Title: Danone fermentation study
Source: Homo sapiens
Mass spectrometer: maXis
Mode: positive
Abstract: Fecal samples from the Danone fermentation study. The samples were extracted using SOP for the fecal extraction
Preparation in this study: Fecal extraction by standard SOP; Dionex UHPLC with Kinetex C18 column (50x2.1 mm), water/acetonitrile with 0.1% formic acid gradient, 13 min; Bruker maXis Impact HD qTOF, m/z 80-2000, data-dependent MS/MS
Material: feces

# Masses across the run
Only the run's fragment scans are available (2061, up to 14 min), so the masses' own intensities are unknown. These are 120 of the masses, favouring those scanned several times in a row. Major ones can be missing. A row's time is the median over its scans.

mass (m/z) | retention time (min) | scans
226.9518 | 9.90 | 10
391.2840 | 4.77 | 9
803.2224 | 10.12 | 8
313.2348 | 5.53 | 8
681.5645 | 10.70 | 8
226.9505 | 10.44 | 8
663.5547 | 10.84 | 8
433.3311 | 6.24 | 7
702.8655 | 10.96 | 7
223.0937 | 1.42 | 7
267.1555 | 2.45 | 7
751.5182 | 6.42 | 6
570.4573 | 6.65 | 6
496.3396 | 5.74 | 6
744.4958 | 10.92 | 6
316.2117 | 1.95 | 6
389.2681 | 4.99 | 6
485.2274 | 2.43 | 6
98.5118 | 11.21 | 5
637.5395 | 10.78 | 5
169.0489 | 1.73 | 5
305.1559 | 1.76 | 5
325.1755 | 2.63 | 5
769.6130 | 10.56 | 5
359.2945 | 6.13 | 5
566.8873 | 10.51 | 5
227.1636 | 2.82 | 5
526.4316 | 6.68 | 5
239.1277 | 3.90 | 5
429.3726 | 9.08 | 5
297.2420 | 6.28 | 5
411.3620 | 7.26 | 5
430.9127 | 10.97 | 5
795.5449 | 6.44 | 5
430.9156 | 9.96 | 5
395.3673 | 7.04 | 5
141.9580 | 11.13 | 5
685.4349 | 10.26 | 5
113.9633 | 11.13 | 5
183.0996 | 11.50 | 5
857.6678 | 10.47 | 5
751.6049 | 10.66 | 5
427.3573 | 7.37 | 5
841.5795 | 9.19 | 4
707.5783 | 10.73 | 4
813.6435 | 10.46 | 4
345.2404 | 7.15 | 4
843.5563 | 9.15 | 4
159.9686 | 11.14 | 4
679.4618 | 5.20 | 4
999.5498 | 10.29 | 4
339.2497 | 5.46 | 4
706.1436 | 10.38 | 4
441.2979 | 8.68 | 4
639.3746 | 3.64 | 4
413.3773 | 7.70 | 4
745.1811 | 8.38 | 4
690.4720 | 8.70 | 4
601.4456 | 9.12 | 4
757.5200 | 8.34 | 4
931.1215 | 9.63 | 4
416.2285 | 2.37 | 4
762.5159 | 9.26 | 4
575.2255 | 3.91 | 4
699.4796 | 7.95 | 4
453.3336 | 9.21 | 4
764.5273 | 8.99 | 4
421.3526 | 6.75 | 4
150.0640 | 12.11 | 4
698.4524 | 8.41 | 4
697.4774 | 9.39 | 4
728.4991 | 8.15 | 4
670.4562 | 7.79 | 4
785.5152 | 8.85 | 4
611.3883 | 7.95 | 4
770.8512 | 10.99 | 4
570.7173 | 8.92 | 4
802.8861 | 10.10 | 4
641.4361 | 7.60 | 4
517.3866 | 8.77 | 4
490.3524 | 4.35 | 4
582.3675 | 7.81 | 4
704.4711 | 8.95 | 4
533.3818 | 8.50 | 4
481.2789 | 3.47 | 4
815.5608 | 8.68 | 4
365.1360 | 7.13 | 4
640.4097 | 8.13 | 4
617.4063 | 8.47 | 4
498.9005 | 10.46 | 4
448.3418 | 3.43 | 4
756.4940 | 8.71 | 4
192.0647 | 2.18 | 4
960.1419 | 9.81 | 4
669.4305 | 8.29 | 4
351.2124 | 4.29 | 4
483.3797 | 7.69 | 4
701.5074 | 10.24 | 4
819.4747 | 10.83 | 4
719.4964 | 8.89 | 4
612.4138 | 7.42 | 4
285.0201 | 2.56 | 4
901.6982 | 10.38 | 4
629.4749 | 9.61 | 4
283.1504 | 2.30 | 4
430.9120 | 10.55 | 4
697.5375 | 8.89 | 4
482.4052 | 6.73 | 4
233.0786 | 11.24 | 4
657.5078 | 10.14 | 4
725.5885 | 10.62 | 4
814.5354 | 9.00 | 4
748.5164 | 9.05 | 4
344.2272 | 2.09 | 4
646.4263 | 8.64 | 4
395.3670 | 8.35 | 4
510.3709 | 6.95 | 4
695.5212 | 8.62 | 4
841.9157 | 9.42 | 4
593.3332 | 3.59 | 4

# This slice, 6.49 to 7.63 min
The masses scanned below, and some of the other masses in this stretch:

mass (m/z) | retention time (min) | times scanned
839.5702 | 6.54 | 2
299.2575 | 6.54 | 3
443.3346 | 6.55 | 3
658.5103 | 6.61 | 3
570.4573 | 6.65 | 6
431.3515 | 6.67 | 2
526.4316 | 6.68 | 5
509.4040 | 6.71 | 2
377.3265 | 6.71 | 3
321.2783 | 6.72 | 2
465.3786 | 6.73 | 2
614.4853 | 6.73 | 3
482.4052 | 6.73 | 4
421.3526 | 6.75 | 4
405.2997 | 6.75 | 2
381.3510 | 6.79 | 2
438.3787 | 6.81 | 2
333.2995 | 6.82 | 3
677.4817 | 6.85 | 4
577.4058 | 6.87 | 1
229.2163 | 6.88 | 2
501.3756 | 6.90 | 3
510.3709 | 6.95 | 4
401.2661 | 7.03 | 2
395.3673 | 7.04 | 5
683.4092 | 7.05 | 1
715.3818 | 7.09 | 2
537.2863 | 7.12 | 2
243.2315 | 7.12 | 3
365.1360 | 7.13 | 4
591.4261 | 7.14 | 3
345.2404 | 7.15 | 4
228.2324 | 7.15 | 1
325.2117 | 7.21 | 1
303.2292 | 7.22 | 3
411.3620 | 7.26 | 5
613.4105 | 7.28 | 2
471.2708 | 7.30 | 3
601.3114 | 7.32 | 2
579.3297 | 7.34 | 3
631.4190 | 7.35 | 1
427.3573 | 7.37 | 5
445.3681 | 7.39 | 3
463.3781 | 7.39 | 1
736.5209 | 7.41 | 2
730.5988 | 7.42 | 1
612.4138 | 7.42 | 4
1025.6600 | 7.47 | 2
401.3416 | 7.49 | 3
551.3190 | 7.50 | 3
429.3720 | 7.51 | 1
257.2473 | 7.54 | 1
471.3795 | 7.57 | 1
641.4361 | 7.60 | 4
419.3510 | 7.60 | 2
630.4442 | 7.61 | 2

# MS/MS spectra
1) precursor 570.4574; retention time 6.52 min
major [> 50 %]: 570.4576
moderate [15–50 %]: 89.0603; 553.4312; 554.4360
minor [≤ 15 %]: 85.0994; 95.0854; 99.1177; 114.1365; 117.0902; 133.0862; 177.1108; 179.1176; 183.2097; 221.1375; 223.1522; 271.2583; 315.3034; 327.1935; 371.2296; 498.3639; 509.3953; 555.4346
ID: Likely formula C29H60O9 ([M+NH4]+, ion C29H64NO9+). Confidence 0.94. Likely class: Organooxygen compounds.
Annotated peaks: m/z 570.4576 C29H64NO9+ precursor; m/z 553.4312 C29H61O9+ (loss of NH3); m/z 223.1522 C10H23O5+; m/z 221.1375 C10H21O5+; m/z 183.2097 C13H27+; m/z 177.1108 C8H17O4+; m/z 133.0862 C6H13O3+; m/z 117.0902 C6H13O2+; m/z 95.0854 C7H11+; m/z 89.0603 C4H9O2+
Ranked candidates for C29H60O9 [M+NH4]+: CCCCCCCCCCCCCOCCOCCOCCOCCOCCOCCOCCOCCO: 33%; CC(C)CCCCCCCCCCOCCOCCOCCOCCOCCOCCOCCOCCO: 7%; something else: 60%

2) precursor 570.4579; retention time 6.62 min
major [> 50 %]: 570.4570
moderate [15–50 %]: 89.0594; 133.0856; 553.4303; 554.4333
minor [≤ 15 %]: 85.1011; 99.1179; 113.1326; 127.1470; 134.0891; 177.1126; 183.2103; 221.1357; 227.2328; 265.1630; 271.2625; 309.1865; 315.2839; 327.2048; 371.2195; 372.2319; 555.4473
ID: Likely formula C29H60O9 ([M+NH4]+, ion C29H64NO9+). Confidence 0.95. Likely class: Organooxygen compounds.
Annotated peaks: m/z 570.4570 C29H64NO9+ precursor; m/z 553.4303 C29H61O9+ (loss of NH3); m/z 271.2625 C17H35O2+; m/z 265.1630 C12H25O6+; m/z 183.2103 C13H27+; m/z 177.1126 C8H17O4+; m/z 133.0856 C6H13O3+; m/z 127.1470 C9H19+; m/z 113.1326 C8H17+; m/z 89.0594 C4H9O2+; m/z 85.1011 C6H13+
Ranked candidates for C29H60O9 [M+NH4]+: CCCCCCCCCCCCCOCCOCCOCCOCCOCCOCCOCCOCCO: 33%; CC(C)CCCCCCCCCCOCCOCCOCCOCCOCCOCCOCCOCCO: 7%; something else: 60%

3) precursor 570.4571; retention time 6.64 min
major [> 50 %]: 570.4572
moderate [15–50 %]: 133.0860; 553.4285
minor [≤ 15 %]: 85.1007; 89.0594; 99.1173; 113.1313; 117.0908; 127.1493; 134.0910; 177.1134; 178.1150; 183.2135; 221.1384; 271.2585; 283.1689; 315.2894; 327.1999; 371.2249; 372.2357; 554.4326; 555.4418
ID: Likely formula C29H60O9 ([M+NH4]+, ion C29H64NO9+). Confidence 0.96. Likely class: Organooxygen compounds.
Annotated peaks: m/z 570.4572 C29H64NO9+ precursor; m/z 553.4285 C29H61O9+ (loss of NH3); m/z 371.2249 C16H35O9+; m/z 221.1384 C10H21O5+; m/z 177.1134 C11H15NO+•; m/z 133.0860 C6H13O3+; m/z 117.0908 C6H13O2+; m/z 113.1313 C8H17+; m/z 99.1173 C7H15+; m/z 89.0594 C4H9O2+; m/z 85.1007 C6H13+
Ranked candidates for C29H60O9 [M+NH4]+: CCCCCCCCCCCCCOCCOCCOCCOCCOCCOCCOCCOCCO: 33%; CC(C)CCCCCCCCCCOCCOCCOCCOCCOCCOCCOCCOCCO: 7%; something else: 60%

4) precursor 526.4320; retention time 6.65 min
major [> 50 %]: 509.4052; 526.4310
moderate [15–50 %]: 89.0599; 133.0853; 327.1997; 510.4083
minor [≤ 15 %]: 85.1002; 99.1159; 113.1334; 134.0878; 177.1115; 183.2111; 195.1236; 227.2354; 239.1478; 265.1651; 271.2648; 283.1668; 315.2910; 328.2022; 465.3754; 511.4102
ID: Likely formula C27H56O8 ([M+NH4]+, ion C27H60NO8+). Confidence 0.91. Likely class: Organooxygen compounds.
Annotated peaks: m/z 526.4310 C27H60NO8+ precursor; m/z 509.4052 C27H57O8+ (loss of NH3); m/z 327.1997 C14H31O8+; m/z 183.2111 C13H27+; m/z 85.1002 C6H13+
Ranked candidates for C27H56O8 [M+NH4]+: CCCCCCCCCCCCCOCCOCCOCCOCCOCCOCCOCCO: 23%; CC(C)CCCCCCCCCCOCCOCCOCCOCCOCCOCCOCCO: 16%; something else: 61%

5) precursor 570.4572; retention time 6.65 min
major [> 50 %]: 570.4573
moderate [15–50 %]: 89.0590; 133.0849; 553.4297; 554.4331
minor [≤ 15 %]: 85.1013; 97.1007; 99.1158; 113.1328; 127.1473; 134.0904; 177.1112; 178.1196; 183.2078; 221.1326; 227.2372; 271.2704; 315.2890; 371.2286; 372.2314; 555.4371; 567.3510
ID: Likely formula C29H60O9 ([M+NH4]+, ion C29H64NO9+). Confidence 0.96. Likely class: Organooxygen compounds.
Annotated peaks: m/z 570.4573 C29H64NO9+ precursor; m/z 553.4297 C29H61O9+ (loss of NH3); m/z 371.2286 C16H35O9+; m/z 221.1326 C17H17+; m/z 177.1112 C8H17O4+; m/z 133.0849 C6H13O3+; m/z 127.1473 C9H19+; m/z 113.1328 C8H17+; m/z 97.1007 C7H13+; m/z 89.0590 C4H9O2+; m/z 85.1013 C6H13+
Ranked candidates for C29H60O9 [M+NH4]+: CCCCCCCCCCCCCOCCOCCOCCOCCOCCOCCOCCOCCO: 33%; CC(C)CCCCCCCCCCOCCOCCOCCOCCOCCOCCOCCOCCO: 7%; something else: 60%

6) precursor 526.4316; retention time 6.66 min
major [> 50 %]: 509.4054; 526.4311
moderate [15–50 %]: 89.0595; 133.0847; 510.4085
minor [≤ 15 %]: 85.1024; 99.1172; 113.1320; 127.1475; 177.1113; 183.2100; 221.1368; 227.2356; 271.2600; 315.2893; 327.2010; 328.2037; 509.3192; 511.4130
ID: Likely formula C27H56O8 ([M+NH4]+, ion C27H60NO8+). Confidence 0.92. Likely class: Organooxygen compounds.
Annotated peaks: m/z 526.4311 C27H60NO8+ precursor; m/z 509.4054 C27H57O8+ (loss of NH3); m/z 327.2010 C14H31O8+; m/z 183.2100 C13H27+; m/z 113.1320 C8H17+
Ranked candidates for C27H56O8 [M+NH4]+: CCCCCCCCCCCCCOCCOCCOCCOCCOCCOCCOCCO: 23%; CC(C)CCCCCCCCCCOCCOCCOCCOCCOCCOCCOCCO: 16%; something else: 61%

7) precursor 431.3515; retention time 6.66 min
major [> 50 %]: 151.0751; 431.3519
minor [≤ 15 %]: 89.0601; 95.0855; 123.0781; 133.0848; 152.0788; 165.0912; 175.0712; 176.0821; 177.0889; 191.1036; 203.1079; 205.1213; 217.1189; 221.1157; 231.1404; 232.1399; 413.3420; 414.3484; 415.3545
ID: Composition C28H47O3+; not identified further. Confidence 1.00. Likely class: Prenol lipids.
Annotated peaks: m/z 431.3519 C28H47O3+ precursor; m/z 413.3420 C28H45O2+ (loss of H2O); m/z 221.1157 C13H17O3+; m/z 205.1213 C13H17O2+; m/z 165.0912 C10H13O2+; m/z 151.0751 C9H11O2+

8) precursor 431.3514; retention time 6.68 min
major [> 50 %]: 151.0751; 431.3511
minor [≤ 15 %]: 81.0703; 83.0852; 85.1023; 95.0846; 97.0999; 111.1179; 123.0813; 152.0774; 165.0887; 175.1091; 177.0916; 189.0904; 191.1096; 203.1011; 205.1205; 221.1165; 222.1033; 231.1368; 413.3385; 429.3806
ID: Composition C28H47O3+; not identified further. Confidence 1.00. Likely class: Prenol lipids.
Annotated peaks: m/z 431.3511 C28H47O3+ precursor; m/z 231.1368 C15H19O2+; m/z 221.1165 C13H17O3+; m/z 205.1205 C13H17O2+; m/z 177.0916 C11H13O2+; m/z 151.0751 C9H11O2+; m/z 97.0999 C7H13+

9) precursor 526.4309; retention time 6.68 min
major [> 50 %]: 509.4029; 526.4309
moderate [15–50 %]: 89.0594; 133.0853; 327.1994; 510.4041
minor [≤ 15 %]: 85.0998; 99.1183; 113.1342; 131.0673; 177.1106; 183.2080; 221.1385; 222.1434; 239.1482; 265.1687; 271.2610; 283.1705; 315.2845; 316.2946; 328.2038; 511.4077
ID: Likely formula C27H56O8 ([M+NH4]+, ion C27H60NO8+). Confidence 0.91. Likely class: Organooxygen compounds.
Annotated peaks: m/z 526.4309 C27H60NO8+ precursor; m/z 509.4029 C27H57O8+ (loss of NH3); m/z 327.1994 C14H31O8+; m/z 239.1482 C10H23O6+
Ranked candidates for C27H56O8 [M+NH4]+: CCCCCCCCCCCCCOCCOCCOCCOCCOCCOCCOCCO: 23%; CC(C)CCCCCCCCCCOCCOCCOCCOCCOCCOCCOCCO: 16%; something else: 61%

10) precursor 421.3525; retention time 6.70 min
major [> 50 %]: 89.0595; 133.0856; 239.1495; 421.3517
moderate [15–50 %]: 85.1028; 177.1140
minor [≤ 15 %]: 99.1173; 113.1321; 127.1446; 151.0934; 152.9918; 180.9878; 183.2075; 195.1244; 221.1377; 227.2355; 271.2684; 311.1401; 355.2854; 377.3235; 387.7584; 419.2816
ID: Likely formula C23H48O6 ([M+H]+, ion C23H49O6+). Confidence 0.95. Likely class: Organooxygen compounds.
Annotated peaks: m/z 421.3517 C23H49O6+ precursor; m/z 355.2854 C21H39O4+; m/z 239.1495 C10H23O6+; m/z 227.2355 C15H31O+; m/z 113.1321 C8H17+; m/z 99.1173 C7H15+
Ranked candidates for C23H48O6 [M+H]+: 2-[2-[2-[2-(2-tridecoxyethoxy)ethoxy]ethoxy]ethoxy]ethanol, CCCCCCCCCCCCCOCCOCCOCCOCCOCCO: 46%; CC(C)CC(C)CC(C)CC(C)COCCOCCOCCOCCOCCO: 4%; CC(C)CC(C)CCCC(C)CCOCCOCCOCCOCCOCCO: 3%; something else: 47%

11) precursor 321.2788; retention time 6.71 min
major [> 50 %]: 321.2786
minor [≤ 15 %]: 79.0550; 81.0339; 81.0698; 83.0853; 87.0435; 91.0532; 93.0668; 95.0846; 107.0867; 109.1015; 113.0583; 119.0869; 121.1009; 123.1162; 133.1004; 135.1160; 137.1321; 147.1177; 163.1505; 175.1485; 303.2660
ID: Composition C21H37O2+; not identified further. Confidence 1.00.
Annotated peaks: m/z 321.2786 C21H37O2+ precursor; m/z 303.2660 C21H35O+ (loss of H2O); m/z 175.1485 C13H19+; m/z 137.1321 C10H17+; m/z 135.1160 C10H15+; m/z 133.1004 C10H13+; m/z 123.1162 C9H15+; m/z 121.1009 C9H13+; m/z 109.1015 C8H13+; m/z 95.0846 C7H11+; m/z 91.0532 C7H7+; m/z 87.0435 C4H7O2+; m/z 83.0853 C6H11+; m/z 81.0698 C6H9+; m/z 81.0339 C5H5O+; m/z 79.0550 C6H7+

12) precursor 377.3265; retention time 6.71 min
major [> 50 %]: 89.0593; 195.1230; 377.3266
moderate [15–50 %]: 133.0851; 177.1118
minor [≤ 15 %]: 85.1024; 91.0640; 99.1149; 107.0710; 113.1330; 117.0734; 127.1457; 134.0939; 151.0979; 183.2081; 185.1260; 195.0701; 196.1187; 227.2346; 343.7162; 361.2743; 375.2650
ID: Likely formula C21H44O5 ([M+H]+, ion C21H45O5+). Confidence 0.97. Likely class: Organooxygen compounds.
Annotated peaks: m/z 377.3266 C21H45O5+ precursor; m/z 195.1230 C8H19O5+; m/z 113.1330 C8H17+; m/z 107.0710 C4H11O3+
Ranked candidates for C21H44O5 [M+H]+: 2-[2-[2-(2-tridecoxyethoxy)ethoxy]ethoxy]ethanol, CCCCCCCCCCCCCOCCOCCOCCOCCO: 43%; 2-[2-[2-[2-(11-methyldodecoxy)ethoxy]ethoxy]ethoxy]ethanol, CC(C)CCCCCCCCCCOCCOCCOCCOCCO: 5%; something else: 52%

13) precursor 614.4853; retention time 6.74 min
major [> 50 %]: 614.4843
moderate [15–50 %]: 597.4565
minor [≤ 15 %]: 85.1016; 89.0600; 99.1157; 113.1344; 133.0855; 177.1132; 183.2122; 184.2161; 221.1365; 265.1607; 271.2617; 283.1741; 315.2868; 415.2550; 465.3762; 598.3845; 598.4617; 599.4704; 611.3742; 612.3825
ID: Composition C31H68NO10+; not identified further. Confidence 0.98. Likely class: Organooxygen compounds.
Annotated peaks: m/z 614.4843 C31H68NO10+ precursor; m/z 597.4565 C31H65O10+ (loss of NH3); m/z 415.2550 C18H39O10+; m/z 283.1741 C12H27O7+; m/z 271.2617 C17H35O2+; m/z 221.1365 C10H21O5+; m/z 177.1132 C11H15NO+•; m/z 133.0855 C6H13O3+; m/z 99.1157 C7H15+; m/z 89.0600 C4H9O2+; m/z 85.1016 C6H13+

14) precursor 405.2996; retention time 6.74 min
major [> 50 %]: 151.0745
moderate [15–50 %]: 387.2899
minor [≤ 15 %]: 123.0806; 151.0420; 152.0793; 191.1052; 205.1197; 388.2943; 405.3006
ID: Composition C25H41O4+; not identified further. Confidence 1.00. Likely class: Prenol lipids.
Annotated peaks: m/z 405.3006 C25H41O4+ precursor; m/z 387.2899 C25H39O3+ (loss of H2O); m/z 191.1052 C12H15O2+; m/z 151.0745 C9H11O2+

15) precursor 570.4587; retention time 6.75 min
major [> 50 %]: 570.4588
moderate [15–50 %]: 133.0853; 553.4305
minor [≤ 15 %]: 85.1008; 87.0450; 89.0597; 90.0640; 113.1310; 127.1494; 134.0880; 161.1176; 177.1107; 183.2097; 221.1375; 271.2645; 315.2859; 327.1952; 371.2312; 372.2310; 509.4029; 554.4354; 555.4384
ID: Likely formula C29H60O9 ([M+NH4]+, ion C29H64NO9+). Confidence 0.96. Likely class: Organooxygen compounds.
Annotated peaks: m/z 570.4588 C29H64NO9+ precursor; m/z 553.4305 C29H61O9+ (loss of NH3); m/z 509.4029 C27H57O8+ (loss of C2H7NO); m/z 221.1375 C10H21O5+; m/z 183.2097 C13H27+; m/z 177.1107 C8H17O4+; m/z 133.0853 C6H13O3+; m/z 89.0597 C4H9O2+; m/z 85.1008 C6H13+
Ranked candidates for C29H60O9 [M+NH4]+: CCCCCCCCCCCCCOCCOCCOCCOCCOCCOCCOCCOCCO: 33%; CC(C)CCCCCCCCCCOCCOCCOCCOCCOCCOCCOCCOCCO: 7%; something else: 60%

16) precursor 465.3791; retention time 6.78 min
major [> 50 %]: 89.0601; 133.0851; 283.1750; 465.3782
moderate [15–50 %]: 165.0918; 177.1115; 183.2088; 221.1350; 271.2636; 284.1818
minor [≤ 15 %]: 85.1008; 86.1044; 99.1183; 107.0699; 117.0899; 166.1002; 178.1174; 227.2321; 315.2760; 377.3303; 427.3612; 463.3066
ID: Likely formula C25H52O7 ([M+H]+, ion C25H53O7+). Confidence 0.95.
Annotated peaks: m/z 465.3782 C25H53O7+ precursor; m/z 283.1750 C12H27O7+; m/z 271.2636 C17H35O2+; m/z 117.0899 C6H13O2+; m/z 107.0699 C4H11O3+; m/z 85.1008 C6H13+
Ranked candidates for C25H52O7 [M+H]+: CCCCCCCCCCCCCOCCOCCOCCOCCOCCOCCO: 34%; CC(C)CCCCCCCCCCOCCOCCOCCOCCOCCOCCO: 13%; something else: 53%

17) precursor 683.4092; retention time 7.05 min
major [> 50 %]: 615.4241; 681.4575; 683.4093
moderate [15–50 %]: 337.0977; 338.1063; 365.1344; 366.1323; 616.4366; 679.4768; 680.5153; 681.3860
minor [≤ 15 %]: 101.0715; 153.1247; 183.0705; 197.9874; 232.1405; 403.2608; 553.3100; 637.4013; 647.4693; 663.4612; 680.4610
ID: Mass differences fit CH2O2 to 637.4013. Small ions: 101.0715 C4H9N2O+.

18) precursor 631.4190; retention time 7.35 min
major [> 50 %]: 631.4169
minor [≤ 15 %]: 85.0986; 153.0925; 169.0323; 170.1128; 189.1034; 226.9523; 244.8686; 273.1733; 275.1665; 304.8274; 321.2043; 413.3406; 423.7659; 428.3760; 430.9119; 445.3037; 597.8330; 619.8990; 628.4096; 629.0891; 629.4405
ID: Composition C35H60NaO8+; not identified further. Another ion of the same compound would help confirm this.

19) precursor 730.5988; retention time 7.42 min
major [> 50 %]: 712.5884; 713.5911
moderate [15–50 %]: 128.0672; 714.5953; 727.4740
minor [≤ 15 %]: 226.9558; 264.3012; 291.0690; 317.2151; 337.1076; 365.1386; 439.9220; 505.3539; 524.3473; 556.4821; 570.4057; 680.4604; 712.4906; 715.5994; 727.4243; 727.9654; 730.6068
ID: Tentative composition C45H80NO6+. Confidence 0.64.
Annotated peaks: m/z 713.5911 C45H79NO5+•; m/z 712.5884 C45H78NO5+ (loss of H2O); m/z 505.3539 C30H49O6+

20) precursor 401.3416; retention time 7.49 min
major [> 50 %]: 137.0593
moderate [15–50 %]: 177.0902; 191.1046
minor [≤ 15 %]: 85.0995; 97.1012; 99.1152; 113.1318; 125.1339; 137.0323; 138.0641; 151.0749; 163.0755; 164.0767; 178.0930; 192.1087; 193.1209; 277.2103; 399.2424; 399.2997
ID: Composition C27H45O2+; not identified further. Confidence 0.99. Likely class: Prenol lipids.
Annotated peaks: m/z 177.0902 C11H13O2+; m/z 163.0755 C10H11O2+; m/z 151.0749 C9H11O2+; m/z 137.0593 C8H9O2+

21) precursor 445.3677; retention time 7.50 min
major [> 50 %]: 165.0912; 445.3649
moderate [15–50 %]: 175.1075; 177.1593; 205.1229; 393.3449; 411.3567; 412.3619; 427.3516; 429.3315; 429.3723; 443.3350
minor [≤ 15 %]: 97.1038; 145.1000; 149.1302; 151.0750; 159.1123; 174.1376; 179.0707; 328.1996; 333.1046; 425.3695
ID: Tentative composition C29H49O3+.

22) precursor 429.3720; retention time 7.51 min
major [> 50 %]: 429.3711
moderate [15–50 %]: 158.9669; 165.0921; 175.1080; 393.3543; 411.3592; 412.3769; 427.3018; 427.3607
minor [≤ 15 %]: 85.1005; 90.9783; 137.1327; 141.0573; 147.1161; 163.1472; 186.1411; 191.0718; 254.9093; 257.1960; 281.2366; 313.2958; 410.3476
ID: Tentative composition C29H49O2+.

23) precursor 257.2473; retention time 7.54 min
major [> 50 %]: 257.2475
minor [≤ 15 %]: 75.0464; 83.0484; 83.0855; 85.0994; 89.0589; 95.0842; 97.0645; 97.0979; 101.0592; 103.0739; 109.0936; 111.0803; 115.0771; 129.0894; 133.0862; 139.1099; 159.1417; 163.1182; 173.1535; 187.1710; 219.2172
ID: Likely formula C16H32O2 ([M+H]+, ion C16H33O2+).

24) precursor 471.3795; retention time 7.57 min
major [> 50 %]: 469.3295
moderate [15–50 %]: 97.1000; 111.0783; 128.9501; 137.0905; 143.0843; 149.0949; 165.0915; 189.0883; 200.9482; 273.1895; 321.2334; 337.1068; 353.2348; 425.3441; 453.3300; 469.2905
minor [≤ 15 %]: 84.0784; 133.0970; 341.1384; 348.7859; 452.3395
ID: Small ions: 165.0915 C10H13O2+, 97.1000 C7H13+.

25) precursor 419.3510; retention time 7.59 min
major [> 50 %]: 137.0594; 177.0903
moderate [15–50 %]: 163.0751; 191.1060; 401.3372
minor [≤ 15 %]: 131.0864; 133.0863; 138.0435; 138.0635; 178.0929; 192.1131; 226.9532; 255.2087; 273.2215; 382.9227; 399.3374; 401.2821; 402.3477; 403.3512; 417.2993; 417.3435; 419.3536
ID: Likely formula C27H46O3 ([M+H]+, ion C27H47O3+). Confidence 0.93. Likely class: Prenol lipids.
Annotated peaks: m/z 419.3536 C27H47O3+ precursor; m/z 273.2215 C19H29O+; m/z 191.1060 C12H15O2+; m/z 177.0903 C11H13O2+; m/z 163.0751 C10H11O2+; m/z 137.0594 C8H9O2+
Ranked candidates for C27H46O3 [M+H]+: Cc1cc(O)cc2c1OC(C)(CCCC(C)CCCC(C)CCCC(C)CO)CC2: 49%; something else: 51%

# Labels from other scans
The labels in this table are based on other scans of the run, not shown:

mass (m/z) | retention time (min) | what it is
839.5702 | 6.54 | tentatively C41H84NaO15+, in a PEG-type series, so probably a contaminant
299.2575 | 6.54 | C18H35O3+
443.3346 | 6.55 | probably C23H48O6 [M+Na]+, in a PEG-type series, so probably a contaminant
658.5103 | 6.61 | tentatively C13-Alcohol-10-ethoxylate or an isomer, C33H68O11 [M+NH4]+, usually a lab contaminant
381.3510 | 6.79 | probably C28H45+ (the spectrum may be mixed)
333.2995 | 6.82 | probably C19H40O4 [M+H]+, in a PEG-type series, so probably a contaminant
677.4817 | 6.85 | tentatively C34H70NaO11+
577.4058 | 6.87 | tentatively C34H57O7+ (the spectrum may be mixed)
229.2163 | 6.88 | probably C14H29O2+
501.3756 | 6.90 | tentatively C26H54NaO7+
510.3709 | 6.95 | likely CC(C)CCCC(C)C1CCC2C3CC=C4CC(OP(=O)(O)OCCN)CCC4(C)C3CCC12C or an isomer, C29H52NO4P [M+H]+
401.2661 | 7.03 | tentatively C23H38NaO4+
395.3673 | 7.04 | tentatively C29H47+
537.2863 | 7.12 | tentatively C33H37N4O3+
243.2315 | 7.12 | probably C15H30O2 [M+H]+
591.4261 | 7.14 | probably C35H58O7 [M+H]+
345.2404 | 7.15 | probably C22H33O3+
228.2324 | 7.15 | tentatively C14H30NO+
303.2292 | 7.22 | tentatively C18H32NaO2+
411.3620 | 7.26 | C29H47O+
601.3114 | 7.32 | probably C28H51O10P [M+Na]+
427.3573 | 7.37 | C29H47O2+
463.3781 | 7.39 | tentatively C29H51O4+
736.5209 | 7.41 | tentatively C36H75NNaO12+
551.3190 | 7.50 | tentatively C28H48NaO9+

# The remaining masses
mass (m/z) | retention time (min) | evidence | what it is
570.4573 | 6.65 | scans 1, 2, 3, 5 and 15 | probably C29H60O9 [M+NH4]+, in a PEG-type series, so probably a contaminant
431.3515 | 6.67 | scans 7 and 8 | C28H47O3+
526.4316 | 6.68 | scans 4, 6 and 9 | probably C27H56O8 [M+NH4]+, in a PEG-type series, so probably a contaminant
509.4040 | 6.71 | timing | probably [M+H]+ of the molecule that gives 526.4316 (C27H56O8), in a PEG-type series, so probably a contaminant
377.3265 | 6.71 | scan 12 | probably C21H44O5 [M+H]+, in a PEG-type series, so probably a contaminant
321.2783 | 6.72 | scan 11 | C21H37O2+
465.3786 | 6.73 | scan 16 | probably C25H52O7 [M+H]+, in a PEG-type series, so probably a contaminant
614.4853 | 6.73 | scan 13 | C31H68NO10+, in a PEG-type series, so probably a contaminant
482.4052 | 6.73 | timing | probably [M+NH4]+ of the molecule that gives 465.3786 (C25H52O7), in a PEG-type series, so probably a contaminant
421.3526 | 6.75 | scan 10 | probably C23H48O6 [M+H]+, in a PEG-type series, so probably a contaminant
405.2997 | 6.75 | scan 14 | C25H41O4+
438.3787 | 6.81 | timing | probably [M+NH4]+ of the molecule that gives 421.3526 (C23H48O6), in a PEG-type series, so probably a contaminant
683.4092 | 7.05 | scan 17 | no label
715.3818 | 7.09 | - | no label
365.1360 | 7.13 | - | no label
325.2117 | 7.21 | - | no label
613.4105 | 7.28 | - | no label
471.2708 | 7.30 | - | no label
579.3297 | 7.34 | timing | probably [M+H]+ of the molecule that gives 601.3114 (C28H51O10P)
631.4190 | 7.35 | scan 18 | probably C35H60NaO8+
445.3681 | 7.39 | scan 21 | tentatively C29H49O3+
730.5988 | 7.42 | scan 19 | tentatively C45H80NO6+
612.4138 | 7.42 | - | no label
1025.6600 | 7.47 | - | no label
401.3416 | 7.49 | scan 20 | C27H45O2+
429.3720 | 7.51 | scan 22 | tentatively C29H49O2+
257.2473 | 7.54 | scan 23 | probably C16H32O2 [M+H]+
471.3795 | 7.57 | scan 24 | no label
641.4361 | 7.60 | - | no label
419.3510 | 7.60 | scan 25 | probably C27H46O3 [M+H]+
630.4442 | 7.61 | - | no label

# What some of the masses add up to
- At 6.68 min, 2 masses probably come from one molecule, C27H56O8, in a PEG-type series, so probably a contaminant: 526.4316 [M+NH4]+ and 509.4040 [M+H]+.
- At 6.73 min, 2 masses probably come from one molecule, C25H52O7, in a PEG-type series, so probably a contaminant: 465.3786 [M+H]+ and 482.4052 [M+NH4]+.
- At 6.75 min, 2 masses probably come from one molecule, C23H48O6, in a PEG-type series, so probably a contaminant: 421.3526 [M+H]+ and 438.3787 [M+NH4]+.
- At 7.32 min, 2 masses probably come from one molecule, C28H51O10P: 601.3114 [M+Na]+ and 579.3297 [M+H]+.